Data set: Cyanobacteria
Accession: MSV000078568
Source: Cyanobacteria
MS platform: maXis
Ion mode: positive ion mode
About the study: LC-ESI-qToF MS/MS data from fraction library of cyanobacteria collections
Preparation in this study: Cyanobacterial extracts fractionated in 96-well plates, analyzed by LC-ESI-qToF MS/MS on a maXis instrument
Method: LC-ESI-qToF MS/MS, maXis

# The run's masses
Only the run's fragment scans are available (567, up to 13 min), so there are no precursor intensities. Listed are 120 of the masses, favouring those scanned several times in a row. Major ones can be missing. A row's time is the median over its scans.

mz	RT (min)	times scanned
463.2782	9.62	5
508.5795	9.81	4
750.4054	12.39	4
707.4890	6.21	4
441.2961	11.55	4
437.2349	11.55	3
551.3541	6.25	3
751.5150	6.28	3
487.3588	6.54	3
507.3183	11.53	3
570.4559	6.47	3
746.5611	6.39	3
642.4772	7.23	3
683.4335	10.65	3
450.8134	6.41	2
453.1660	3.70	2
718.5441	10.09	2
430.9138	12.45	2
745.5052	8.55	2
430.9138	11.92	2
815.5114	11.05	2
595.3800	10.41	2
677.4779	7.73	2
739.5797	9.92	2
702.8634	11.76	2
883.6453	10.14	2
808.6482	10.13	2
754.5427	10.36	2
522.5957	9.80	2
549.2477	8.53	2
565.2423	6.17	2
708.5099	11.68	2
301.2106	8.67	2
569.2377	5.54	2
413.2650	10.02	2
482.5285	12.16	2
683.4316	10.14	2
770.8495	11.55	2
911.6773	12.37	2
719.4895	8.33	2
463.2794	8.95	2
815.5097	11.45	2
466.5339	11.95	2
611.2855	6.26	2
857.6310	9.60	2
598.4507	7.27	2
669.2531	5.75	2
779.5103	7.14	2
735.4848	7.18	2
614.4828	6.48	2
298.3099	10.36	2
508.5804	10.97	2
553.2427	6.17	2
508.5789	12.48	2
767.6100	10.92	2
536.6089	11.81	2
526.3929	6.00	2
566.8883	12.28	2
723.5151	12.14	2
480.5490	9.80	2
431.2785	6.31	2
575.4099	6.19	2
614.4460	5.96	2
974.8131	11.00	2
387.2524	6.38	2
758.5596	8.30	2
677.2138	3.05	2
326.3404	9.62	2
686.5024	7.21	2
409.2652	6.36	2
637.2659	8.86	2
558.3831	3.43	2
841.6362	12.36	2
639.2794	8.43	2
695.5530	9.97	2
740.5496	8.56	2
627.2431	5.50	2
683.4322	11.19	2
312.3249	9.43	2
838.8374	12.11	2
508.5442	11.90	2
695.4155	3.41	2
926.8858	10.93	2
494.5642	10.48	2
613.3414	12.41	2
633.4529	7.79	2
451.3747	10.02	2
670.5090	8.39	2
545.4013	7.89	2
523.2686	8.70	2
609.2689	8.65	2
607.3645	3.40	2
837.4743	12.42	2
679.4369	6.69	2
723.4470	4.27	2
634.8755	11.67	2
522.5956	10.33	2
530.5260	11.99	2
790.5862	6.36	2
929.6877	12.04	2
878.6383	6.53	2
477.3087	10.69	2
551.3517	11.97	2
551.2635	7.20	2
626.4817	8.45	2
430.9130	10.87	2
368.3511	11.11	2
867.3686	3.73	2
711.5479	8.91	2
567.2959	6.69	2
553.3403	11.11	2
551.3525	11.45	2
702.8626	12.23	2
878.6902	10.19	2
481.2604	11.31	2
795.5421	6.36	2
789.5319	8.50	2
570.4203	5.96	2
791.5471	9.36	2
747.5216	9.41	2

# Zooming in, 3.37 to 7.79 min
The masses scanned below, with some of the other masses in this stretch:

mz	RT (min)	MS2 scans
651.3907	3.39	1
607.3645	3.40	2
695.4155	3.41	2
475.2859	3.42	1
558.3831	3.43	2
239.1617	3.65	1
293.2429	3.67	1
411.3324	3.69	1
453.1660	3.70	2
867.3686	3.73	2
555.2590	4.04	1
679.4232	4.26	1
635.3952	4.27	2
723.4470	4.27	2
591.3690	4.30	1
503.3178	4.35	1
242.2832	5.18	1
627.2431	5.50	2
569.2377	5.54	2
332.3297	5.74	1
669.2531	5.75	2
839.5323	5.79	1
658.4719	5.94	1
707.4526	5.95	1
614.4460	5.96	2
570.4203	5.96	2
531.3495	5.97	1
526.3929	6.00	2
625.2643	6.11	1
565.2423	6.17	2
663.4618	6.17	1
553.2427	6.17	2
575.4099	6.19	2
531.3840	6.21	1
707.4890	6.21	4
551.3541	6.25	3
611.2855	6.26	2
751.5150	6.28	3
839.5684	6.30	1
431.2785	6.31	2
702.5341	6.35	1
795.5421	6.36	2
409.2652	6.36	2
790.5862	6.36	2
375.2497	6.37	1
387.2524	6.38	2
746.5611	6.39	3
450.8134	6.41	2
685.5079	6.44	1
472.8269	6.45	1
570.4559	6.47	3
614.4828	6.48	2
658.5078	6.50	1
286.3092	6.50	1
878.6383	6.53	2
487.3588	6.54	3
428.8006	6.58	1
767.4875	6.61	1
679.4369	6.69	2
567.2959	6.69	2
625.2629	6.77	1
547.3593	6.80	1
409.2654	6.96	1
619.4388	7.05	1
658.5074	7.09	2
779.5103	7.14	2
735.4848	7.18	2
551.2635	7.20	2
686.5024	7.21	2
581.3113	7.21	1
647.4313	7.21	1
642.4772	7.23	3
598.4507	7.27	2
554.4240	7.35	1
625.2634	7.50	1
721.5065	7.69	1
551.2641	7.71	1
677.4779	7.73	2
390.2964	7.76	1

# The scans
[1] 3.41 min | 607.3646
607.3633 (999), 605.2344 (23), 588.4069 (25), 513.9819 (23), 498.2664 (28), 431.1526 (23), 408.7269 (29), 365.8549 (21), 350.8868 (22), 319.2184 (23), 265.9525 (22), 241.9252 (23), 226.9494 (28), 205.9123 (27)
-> Tentative composition C28H56NaO12+. Another ion of the same compound would help confirm this.

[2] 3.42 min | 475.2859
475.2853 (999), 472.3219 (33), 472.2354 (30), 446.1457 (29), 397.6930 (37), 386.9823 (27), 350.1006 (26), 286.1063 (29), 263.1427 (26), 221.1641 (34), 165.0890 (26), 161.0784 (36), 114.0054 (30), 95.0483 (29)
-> Tentative composition C22H44NaO9+. Another ion of the same compound would help confirm this.

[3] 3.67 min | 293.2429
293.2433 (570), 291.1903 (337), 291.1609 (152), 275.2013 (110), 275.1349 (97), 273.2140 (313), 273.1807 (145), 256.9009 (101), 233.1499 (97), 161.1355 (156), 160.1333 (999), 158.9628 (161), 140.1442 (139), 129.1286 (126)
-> Tentatively Edetol, CC(O)CN(CCN(CC(C)O)CC(C)O)CC(C)O (C14H32N2O4, [M+H]+).

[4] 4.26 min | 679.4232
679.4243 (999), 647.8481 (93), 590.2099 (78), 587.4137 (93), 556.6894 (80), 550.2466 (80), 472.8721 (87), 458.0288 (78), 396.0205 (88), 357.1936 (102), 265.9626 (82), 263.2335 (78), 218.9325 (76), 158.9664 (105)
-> Ion formula C32H64NaO13+; adduct and structure open. Another ion of the same compound would help confirm this.

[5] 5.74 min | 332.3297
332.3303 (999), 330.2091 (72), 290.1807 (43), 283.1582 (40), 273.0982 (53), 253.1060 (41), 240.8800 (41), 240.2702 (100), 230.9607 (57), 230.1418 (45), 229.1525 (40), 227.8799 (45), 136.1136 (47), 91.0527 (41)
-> [M]+ of C23H42N; a weak lead is Benzyl-dimethyl-tetradecylammonium, CCCCCCCCCCCCCC[N+](C)(C)Cc1ccccc1 or something close to it.

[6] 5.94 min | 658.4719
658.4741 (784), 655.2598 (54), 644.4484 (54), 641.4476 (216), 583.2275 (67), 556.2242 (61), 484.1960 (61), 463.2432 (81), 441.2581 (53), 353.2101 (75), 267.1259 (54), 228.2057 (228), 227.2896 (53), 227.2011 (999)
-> [M+NH4]+ of C32H64O12; a weak lead is CCCCCCCCCCCC(=O)OCCOCCOCCOCCOCCOCCOCCOCCOCCOCCO or something close to it. A better scan would help confirm this. Estimated probability 0.56.
Annotated peaks: 227.2011: C14H27O2+; 353.2101: C23H29O3+; 641.4476: C32H65O12+ (loss of NH3); 658.4741: C32H68NO12+ precursor

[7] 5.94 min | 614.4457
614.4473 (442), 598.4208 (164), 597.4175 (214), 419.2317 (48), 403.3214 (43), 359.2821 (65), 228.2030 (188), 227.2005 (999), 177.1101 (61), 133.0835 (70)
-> [M+NH4]+ of C30H60O11; a weak lead is CCCCCCCCCCCC(=O)OCCOCCOCCOCCOCCOCCOCCOCCOCCO or something close to it. Estimated probability 0.66.
Annotated peaks: 177.1101: C8H17O4+; 227.2005: C14H27O2+; 597.4175: C30H61O11+ (loss of NH3); 598.4208: C29H60NO11+ (loss of CH4); 614.4473: C30H64NO11+ precursor

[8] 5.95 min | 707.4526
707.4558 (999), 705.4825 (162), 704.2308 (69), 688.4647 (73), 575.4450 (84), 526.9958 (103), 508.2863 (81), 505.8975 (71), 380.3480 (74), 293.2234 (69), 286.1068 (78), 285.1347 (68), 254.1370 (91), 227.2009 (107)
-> Tentative composition C34H68NaO13+. Another ion of the same compound would help confirm this.

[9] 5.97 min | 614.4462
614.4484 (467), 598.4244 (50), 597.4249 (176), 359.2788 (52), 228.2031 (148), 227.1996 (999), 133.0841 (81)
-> [M+NH4]+ of C30H60O11; a weak lead is CCCCCCCCCCCC(=O)OCCOCCOCCOCCOCCOCCOCCOCCOCCO or something close to it. Estimated probability 0.66.
Annotated peaks: 133.0841: C6H13O3+; 227.1996: C14H27O2+; 597.4249: C30H61O11+ (loss of NH3); 614.4484: C30H64NO11+ precursor

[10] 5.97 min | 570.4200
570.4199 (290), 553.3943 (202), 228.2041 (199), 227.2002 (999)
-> [M+NH4]+ of C28H56O10; probably CCCCCCCCCCCC(=O)OCCOCCOCCOCCOCCOCCOCCOCCO or a near isomer. Estimated probability 0.71.
Annotated peaks: 227.2002: C14H27O2+; 553.3943: C28H57O10+ (loss of NH3); 570.4199: C28H60NO10+ precursor

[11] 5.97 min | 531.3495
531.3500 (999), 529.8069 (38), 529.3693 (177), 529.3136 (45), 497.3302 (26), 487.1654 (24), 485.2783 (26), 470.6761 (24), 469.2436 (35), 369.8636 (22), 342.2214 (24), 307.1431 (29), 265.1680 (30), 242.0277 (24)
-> Tentative composition C26H52NaO9+. Another ion of the same compound would help confirm this.

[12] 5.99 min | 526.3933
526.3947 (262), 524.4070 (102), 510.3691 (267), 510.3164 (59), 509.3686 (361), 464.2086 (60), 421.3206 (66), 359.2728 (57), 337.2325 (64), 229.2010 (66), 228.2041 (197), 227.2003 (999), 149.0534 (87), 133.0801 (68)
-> Ion formula C26H56NO9+; adduct and structure open. A better scan would help confirm this. Estimated probability 0.95.
Annotated peaks: 227.2003: C14H27O2+; 509.3686: C26H53O9+ (loss of NH3); 510.3691: C25H52NO9+ (loss of CH4); 526.3947: C26H56NO9+ precursor

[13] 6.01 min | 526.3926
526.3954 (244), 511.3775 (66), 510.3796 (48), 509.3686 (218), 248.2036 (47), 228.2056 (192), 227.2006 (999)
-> [M+NH4]+ of C26H52O9; a weak lead is CCCCCCCCCCCC(=O)OCCOCCOCCOCCOCCOCCOCCO or something close to it. A better scan would help confirm this. Estimated probability 0.64.
Annotated peaks: 227.2006: C14H27O2+; 248.2036: C16H26NO+; 509.3686: C26H53O9+ (loss of NH3); 526.3954: C26H56NO9+ precursor

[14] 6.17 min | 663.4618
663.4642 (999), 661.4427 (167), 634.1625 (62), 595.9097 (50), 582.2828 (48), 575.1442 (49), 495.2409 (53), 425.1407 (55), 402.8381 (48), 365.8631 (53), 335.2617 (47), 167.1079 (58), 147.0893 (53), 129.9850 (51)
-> Tentative composition C40H64NaO6+. A better scan would help confirm this.

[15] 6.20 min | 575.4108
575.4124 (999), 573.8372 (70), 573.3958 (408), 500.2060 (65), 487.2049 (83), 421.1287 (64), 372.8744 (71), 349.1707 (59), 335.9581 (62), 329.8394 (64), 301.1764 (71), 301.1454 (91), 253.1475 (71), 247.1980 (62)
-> Tentative composition C36H56NaO4+. Another ion of the same compound would help confirm this.

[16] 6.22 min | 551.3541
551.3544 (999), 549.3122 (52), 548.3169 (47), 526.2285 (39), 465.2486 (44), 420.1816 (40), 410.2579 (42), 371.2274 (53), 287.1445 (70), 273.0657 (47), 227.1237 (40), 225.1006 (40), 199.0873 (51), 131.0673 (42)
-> Tentative composition C29H52NaO8+. Another ion of the same compound would help confirm this.

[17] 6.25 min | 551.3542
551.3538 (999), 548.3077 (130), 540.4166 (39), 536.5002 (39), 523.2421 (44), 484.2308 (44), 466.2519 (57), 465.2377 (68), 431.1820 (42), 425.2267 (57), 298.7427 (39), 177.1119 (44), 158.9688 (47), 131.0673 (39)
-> Tentative composition C29H52NaO8+. Another ion of the same compound would help confirm this.

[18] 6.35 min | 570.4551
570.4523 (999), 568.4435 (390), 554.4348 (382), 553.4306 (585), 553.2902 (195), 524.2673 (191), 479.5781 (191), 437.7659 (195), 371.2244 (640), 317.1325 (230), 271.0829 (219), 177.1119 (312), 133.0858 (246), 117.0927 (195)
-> Tentative composition C29H64NO9+. A better scan would help confirm this.

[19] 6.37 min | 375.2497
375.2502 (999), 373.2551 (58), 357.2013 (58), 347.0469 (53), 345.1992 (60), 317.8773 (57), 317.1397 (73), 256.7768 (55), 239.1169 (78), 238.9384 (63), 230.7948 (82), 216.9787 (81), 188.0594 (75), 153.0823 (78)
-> Tentative composition C21H36NaO4+. Another ion of the same compound would help confirm this.

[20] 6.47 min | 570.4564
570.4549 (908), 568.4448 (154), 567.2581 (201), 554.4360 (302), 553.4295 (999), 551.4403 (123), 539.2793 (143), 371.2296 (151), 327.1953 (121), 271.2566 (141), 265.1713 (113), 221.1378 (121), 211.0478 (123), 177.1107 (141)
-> Tentative composition C29H64NO9+. A better scan would help confirm this.

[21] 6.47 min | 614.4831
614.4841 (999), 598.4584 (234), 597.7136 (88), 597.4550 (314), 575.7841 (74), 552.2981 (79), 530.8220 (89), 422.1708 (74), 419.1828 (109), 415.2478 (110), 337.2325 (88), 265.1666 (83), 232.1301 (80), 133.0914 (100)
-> Ion formula C31H68NO10+; adduct and structure open. A better scan would help confirm this.

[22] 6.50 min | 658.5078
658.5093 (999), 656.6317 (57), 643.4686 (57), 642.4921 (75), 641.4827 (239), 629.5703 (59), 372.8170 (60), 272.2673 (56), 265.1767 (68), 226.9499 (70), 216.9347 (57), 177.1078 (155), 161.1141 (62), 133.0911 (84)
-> Tentative composition C33H72NO11+. The call may need more than this one scan.

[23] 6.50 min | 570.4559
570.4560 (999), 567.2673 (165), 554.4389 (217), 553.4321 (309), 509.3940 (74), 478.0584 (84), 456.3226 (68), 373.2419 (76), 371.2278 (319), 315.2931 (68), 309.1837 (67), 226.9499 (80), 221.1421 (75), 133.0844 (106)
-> Tentative composition C29H64NO9+. A better scan would help confirm this.

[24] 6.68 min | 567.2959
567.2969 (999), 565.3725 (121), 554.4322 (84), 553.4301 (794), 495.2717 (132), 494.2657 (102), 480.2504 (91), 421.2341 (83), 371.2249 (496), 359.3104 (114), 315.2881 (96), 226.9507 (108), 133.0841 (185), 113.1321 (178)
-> Ion formula C34H39N4O4+; adduct and structure open. A better scan would help confirm this.

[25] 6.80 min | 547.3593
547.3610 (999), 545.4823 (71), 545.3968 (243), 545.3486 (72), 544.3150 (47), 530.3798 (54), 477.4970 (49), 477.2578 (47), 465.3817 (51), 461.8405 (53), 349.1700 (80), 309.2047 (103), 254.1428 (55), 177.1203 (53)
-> Tentative composition C27H56KO8+. Another ion of the same compound would help confirm this.

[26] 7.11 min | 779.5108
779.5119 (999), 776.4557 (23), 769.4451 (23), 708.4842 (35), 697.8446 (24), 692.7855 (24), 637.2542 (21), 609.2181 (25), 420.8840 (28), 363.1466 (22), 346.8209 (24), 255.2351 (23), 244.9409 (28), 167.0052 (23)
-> Tentative composition C38H76NaO14+. Another ion of the same compound would help confirm this.

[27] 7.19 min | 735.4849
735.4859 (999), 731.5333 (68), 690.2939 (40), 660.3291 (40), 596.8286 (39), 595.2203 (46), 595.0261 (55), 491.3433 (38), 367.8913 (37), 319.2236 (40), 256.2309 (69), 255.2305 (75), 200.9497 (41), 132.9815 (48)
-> Ion formula C36H72NaO13+; adduct and structure open. Another ion of the same compound would help confirm this.

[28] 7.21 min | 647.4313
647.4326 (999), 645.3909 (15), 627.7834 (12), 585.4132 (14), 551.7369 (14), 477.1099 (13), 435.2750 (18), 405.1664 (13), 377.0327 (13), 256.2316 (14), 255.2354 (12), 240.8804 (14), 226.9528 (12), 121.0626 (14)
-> Tentative composition C32H64NaO11+. Another ion of the same compound would help confirm this.

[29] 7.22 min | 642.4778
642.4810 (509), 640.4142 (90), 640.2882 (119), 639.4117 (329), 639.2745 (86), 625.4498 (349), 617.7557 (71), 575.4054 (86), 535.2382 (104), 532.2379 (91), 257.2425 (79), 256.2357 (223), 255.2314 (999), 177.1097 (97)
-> [M+NH4]+ of C32H64O11; a weak lead is CCCCCCCCCCCCCC(=O)OCCOCCOCCOCCOCCOCCOCCOCCOCCO or something close to it. A better scan would help confirm this. Estimated probability 0.65.
Annotated peaks: 255.2314: C16H31O2+; 625.4498: C32H65O11+ (loss of NH3); 642.4810: C32H68NO11+ precursor

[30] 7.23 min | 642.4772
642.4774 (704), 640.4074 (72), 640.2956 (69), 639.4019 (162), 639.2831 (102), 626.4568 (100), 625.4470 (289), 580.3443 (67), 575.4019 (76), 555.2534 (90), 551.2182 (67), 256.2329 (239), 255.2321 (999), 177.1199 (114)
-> [M+NH4]+ of C32H64O11; a weak lead is CCCCCCCCCCCCCC(=O)OCCOCCOCCOCCOCCOCCOCCOCCOCCO or something close to it. A better scan would help confirm this. Estimated probability 0.65.
Annotated peaks: 255.2321: C16H31O2+; 625.4470: C32H65O11+ (loss of NH3); 642.4774: C32H68NO11+ precursor

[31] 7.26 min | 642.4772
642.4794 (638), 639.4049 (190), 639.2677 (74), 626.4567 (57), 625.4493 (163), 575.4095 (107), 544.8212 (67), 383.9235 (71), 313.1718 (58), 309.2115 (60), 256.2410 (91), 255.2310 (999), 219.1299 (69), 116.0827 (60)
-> [M+NH4]+ of C32H64O11; a weak lead is CCCCCCCCCCCCCC(=O)OCCOCCOCCOCCOCCOCCOCCOCCOCCO or something close to it. A better scan would help confirm this. Estimated probability 0.60.
Annotated peaks: 255.2310: C16H31O2+; 575.4095: C31H59O9+; 625.4493: C32H65O11+ (loss of NH3); 642.4794: C32H68NO11+ precursor

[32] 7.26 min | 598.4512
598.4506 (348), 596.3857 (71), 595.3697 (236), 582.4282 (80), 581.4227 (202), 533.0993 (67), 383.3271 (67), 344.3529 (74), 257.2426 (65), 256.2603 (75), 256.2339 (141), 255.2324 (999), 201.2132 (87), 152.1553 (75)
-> [M+NH4]+ of C30H60O10; a weak lead is CCCCCCCCCCCCCC(=O)OCCOCCOCCOCCOCCOCCOCCOCCO or something close to it. A better scan would help confirm this. Estimated probability 0.65.
Annotated peaks: 255.2324: C16H31O2+; 256.2603: C16H34NO+; 344.3529: C21H46NO2+; 581.4227: C30H61O10+ (loss of NH3); 598.4506: C30H64NO10+ precursor

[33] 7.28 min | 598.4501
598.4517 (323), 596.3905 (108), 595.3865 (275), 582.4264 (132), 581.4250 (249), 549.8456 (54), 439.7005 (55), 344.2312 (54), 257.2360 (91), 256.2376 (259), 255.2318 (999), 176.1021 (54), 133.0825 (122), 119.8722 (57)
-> [M+NH4]+ of C30H60O10; a weak lead is CCCCCCCCCCCCCC(=O)OCCOCCOCCOCCOCCOCCOCCOCCO or something close to it. A better scan would help confirm this. Estimated probability 0.65.
Annotated peaks: 255.2318: C16H31O2+; 581.4250: C30H61O10+ (loss of NH3); 582.4264: C29H60NO10+ (loss of CH4); 598.4517: C30H64NO10+ precursor

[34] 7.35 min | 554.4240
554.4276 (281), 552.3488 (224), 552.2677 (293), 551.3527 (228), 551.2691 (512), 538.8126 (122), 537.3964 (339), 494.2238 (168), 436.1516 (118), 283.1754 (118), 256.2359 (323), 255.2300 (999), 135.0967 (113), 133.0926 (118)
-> Ion formula C28H60NO9+; adduct and structure open. A better scan would help confirm this. Some main peaks are unassigned, so the spectrum may be mixed.

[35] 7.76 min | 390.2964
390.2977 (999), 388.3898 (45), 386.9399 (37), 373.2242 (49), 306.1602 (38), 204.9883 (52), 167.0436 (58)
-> Ion formula C22H41NNaO3+; adduct and structure open. Another ion of the same compound would help confirm this.

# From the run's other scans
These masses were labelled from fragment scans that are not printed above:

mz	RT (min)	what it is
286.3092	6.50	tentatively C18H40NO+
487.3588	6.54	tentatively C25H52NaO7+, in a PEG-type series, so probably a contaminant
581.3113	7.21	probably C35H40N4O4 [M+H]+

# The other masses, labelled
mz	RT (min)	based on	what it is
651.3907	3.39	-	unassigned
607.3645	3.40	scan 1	tentatively C28H56NaO12+
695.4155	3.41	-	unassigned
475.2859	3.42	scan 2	tentatively C22H44NaO9+
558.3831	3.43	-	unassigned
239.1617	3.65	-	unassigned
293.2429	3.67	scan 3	tentatively Edetol, C14H32N2O4 [M+H]+, usually a lab contaminant
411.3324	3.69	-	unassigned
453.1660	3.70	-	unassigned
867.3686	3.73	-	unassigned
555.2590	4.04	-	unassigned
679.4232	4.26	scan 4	probably C32H64NaO13+, in a PEG-type series, so probably a contaminant
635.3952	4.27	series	probably a PEG-type polymer or detergent, in a series 44.026 Da apart in neutral mass
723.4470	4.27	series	probably a PEG-type polymer or detergent, in a series 44.026 Da apart in neutral mass
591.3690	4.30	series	probably a PEG-type polymer or detergent, in a series 44.026 Da apart in neutral mass
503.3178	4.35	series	probably a PEG-type polymer or detergent, in a series 44.026 Da apart in neutral mass
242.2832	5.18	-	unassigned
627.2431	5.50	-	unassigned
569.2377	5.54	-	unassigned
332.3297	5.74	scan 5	tentatively Benzyl-dimethyl-tetradecylammonium or an isomer, C23H42N [M]+, usually a lab contaminant
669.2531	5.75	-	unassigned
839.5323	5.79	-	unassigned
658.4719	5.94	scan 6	tentatively CCCCCCCCCCCC(=O)OCCOCCOCCOCCOCCOCCOCCOCCOCCOCCO or an isomer, C32H64O12 [M+NH4]+, usually a lab contaminant
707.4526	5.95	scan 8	tentatively C34H68NaO13+
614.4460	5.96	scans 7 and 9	tentatively CCCCCCCCCCCC(=O)OCCOCCOCCOCCOCCOCCOCCOCCOCCO or an isomer, C30H60O11 [M+NH4]+, usually a lab contaminant
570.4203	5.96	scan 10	likely CCCCCCCCCCCC(=O)OCCOCCOCCOCCOCCOCCOCCOCCO or an isomer, C28H56O10 [M+NH4]+, usually a lab contaminant
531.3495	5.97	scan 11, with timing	probably [M+Na]+ of the molecule that gives 526.3929 (tentatively CCCCCCCCCCCC(=O)OCCOCCOCCOCCOCCOCCOCCO or an isomer), usually a lab contaminant
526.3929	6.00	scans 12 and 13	tentatively CCCCCCCCCCCC(=O)OCCOCCOCCOCCOCCOCCOCCO or an isomer, C26H52O9 [M+NH4]+, usually a lab contaminant
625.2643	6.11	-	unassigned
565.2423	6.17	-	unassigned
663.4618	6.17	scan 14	tentatively C40H64NaO6+, in a PEG-type series, so probably a contaminant
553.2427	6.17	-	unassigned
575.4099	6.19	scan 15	tentatively C36H56NaO4+, in a PEG-type series, so probably a contaminant
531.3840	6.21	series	probably a PEG-type polymer or detergent, in a series 44.026 Da apart in neutral mass
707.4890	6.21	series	probably a PEG-type polymer or detergent, in a series 44.026 Da apart in neutral mass
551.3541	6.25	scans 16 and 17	tentatively C29H52NaO8+
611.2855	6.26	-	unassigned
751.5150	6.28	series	probably a PEG-type polymer or detergent, in a series 44.026 Da apart in neutral mass
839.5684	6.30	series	probably a PEG-type polymer or detergent, in a series 44.026 Da apart in neutral mass
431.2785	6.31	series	probably a PEG-type polymer or detergent, in a series 44.026 Da apart in neutral mass
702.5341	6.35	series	probably a PEG-type polymer or detergent, in a series 44.026 Da apart in neutral mass
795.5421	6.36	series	probably a PEG-type polymer or detergent, in a series 44.026 Da apart in neutral mass
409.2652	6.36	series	probably a PEG-type polymer or detergent, in a series 44.026 Da apart in neutral mass
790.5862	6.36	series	probably a PEG-type polymer or detergent, in a series 44.026 Da apart in neutral mass
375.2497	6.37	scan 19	tentatively C21H36NaO4+
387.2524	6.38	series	probably a PEG-type polymer or detergent, in a series 44.026 Da apart in neutral mass
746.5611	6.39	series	probably a PEG-type polymer or detergent, in a series 44.026 Da apart in neutral mass
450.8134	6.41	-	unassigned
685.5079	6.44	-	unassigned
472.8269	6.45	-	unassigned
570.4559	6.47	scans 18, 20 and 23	tentatively C29H64NO9+, in a PEG-type series, so probably a contaminant
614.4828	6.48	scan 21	probably C31H68NO10+, in a PEG-type series, so probably a contaminant
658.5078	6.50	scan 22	tentatively C33H72NO11+, in a PEG-type series, so probably a contaminant
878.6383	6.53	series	probably a PEG-type polymer or detergent, in a series 44.026 Da apart in neutral mass
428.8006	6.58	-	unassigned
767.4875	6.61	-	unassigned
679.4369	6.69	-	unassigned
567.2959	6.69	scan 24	probably C34H39N4O4+
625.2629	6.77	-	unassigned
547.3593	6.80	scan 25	tentatively C27H56KO8+
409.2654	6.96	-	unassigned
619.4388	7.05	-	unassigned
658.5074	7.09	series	probably a PEG-type polymer or detergent, in a series 44.026 Da apart in neutral mass
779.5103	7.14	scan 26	tentatively C38H76NaO14+
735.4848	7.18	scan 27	probably C36H72NaO13+
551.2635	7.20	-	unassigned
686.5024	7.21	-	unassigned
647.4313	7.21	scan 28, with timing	probably [M+Na]+ of the molecule that gives 642.4772 (C32H64O11), usually a lab contaminant
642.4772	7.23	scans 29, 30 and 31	tentatively CCCCCCCCCCCCCC(=O)OCCOCCOCCOCCOCCOCCOCCOCCOCCO or an isomer, C32H64O11 [M+NH4]+, usually a lab contaminant
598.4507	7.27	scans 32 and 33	tentatively CCCCCCCCCCCCCC(=O)OCCOCCOCCOCCOCCOCCOCCOCCO or an isomer, C30H60O10 [M+NH4]+, usually a lab contaminant
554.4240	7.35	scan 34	probably C28H60NO9+ (the spectrum may be mixed)
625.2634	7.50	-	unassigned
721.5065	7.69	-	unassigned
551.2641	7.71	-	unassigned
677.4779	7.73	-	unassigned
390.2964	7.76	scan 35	probably C22H41NNaO3+

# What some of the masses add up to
- At 6.00 min, 2 masses probably come from one molecule, tentatively CCCCCCCCCCCC(=O)OCCOCCOCCOCCOCCOCCOCCO or an isomer (C26H52O9), usually a lab contaminant: 526.3929 [M+NH4]+ and 531.3495 [M+Na]+.
- At 7.23 min, 2 masses probably come from one molecule, tentatively CCCCCCCCCCCCCC(=O)OCCOCCOCCOCCOCCOCCOCCOCCOCCO or an isomer (C32H64O11), usually a lab contaminant: 642.4772 [M+NH4]+ and 647.4313 [M+Na]+.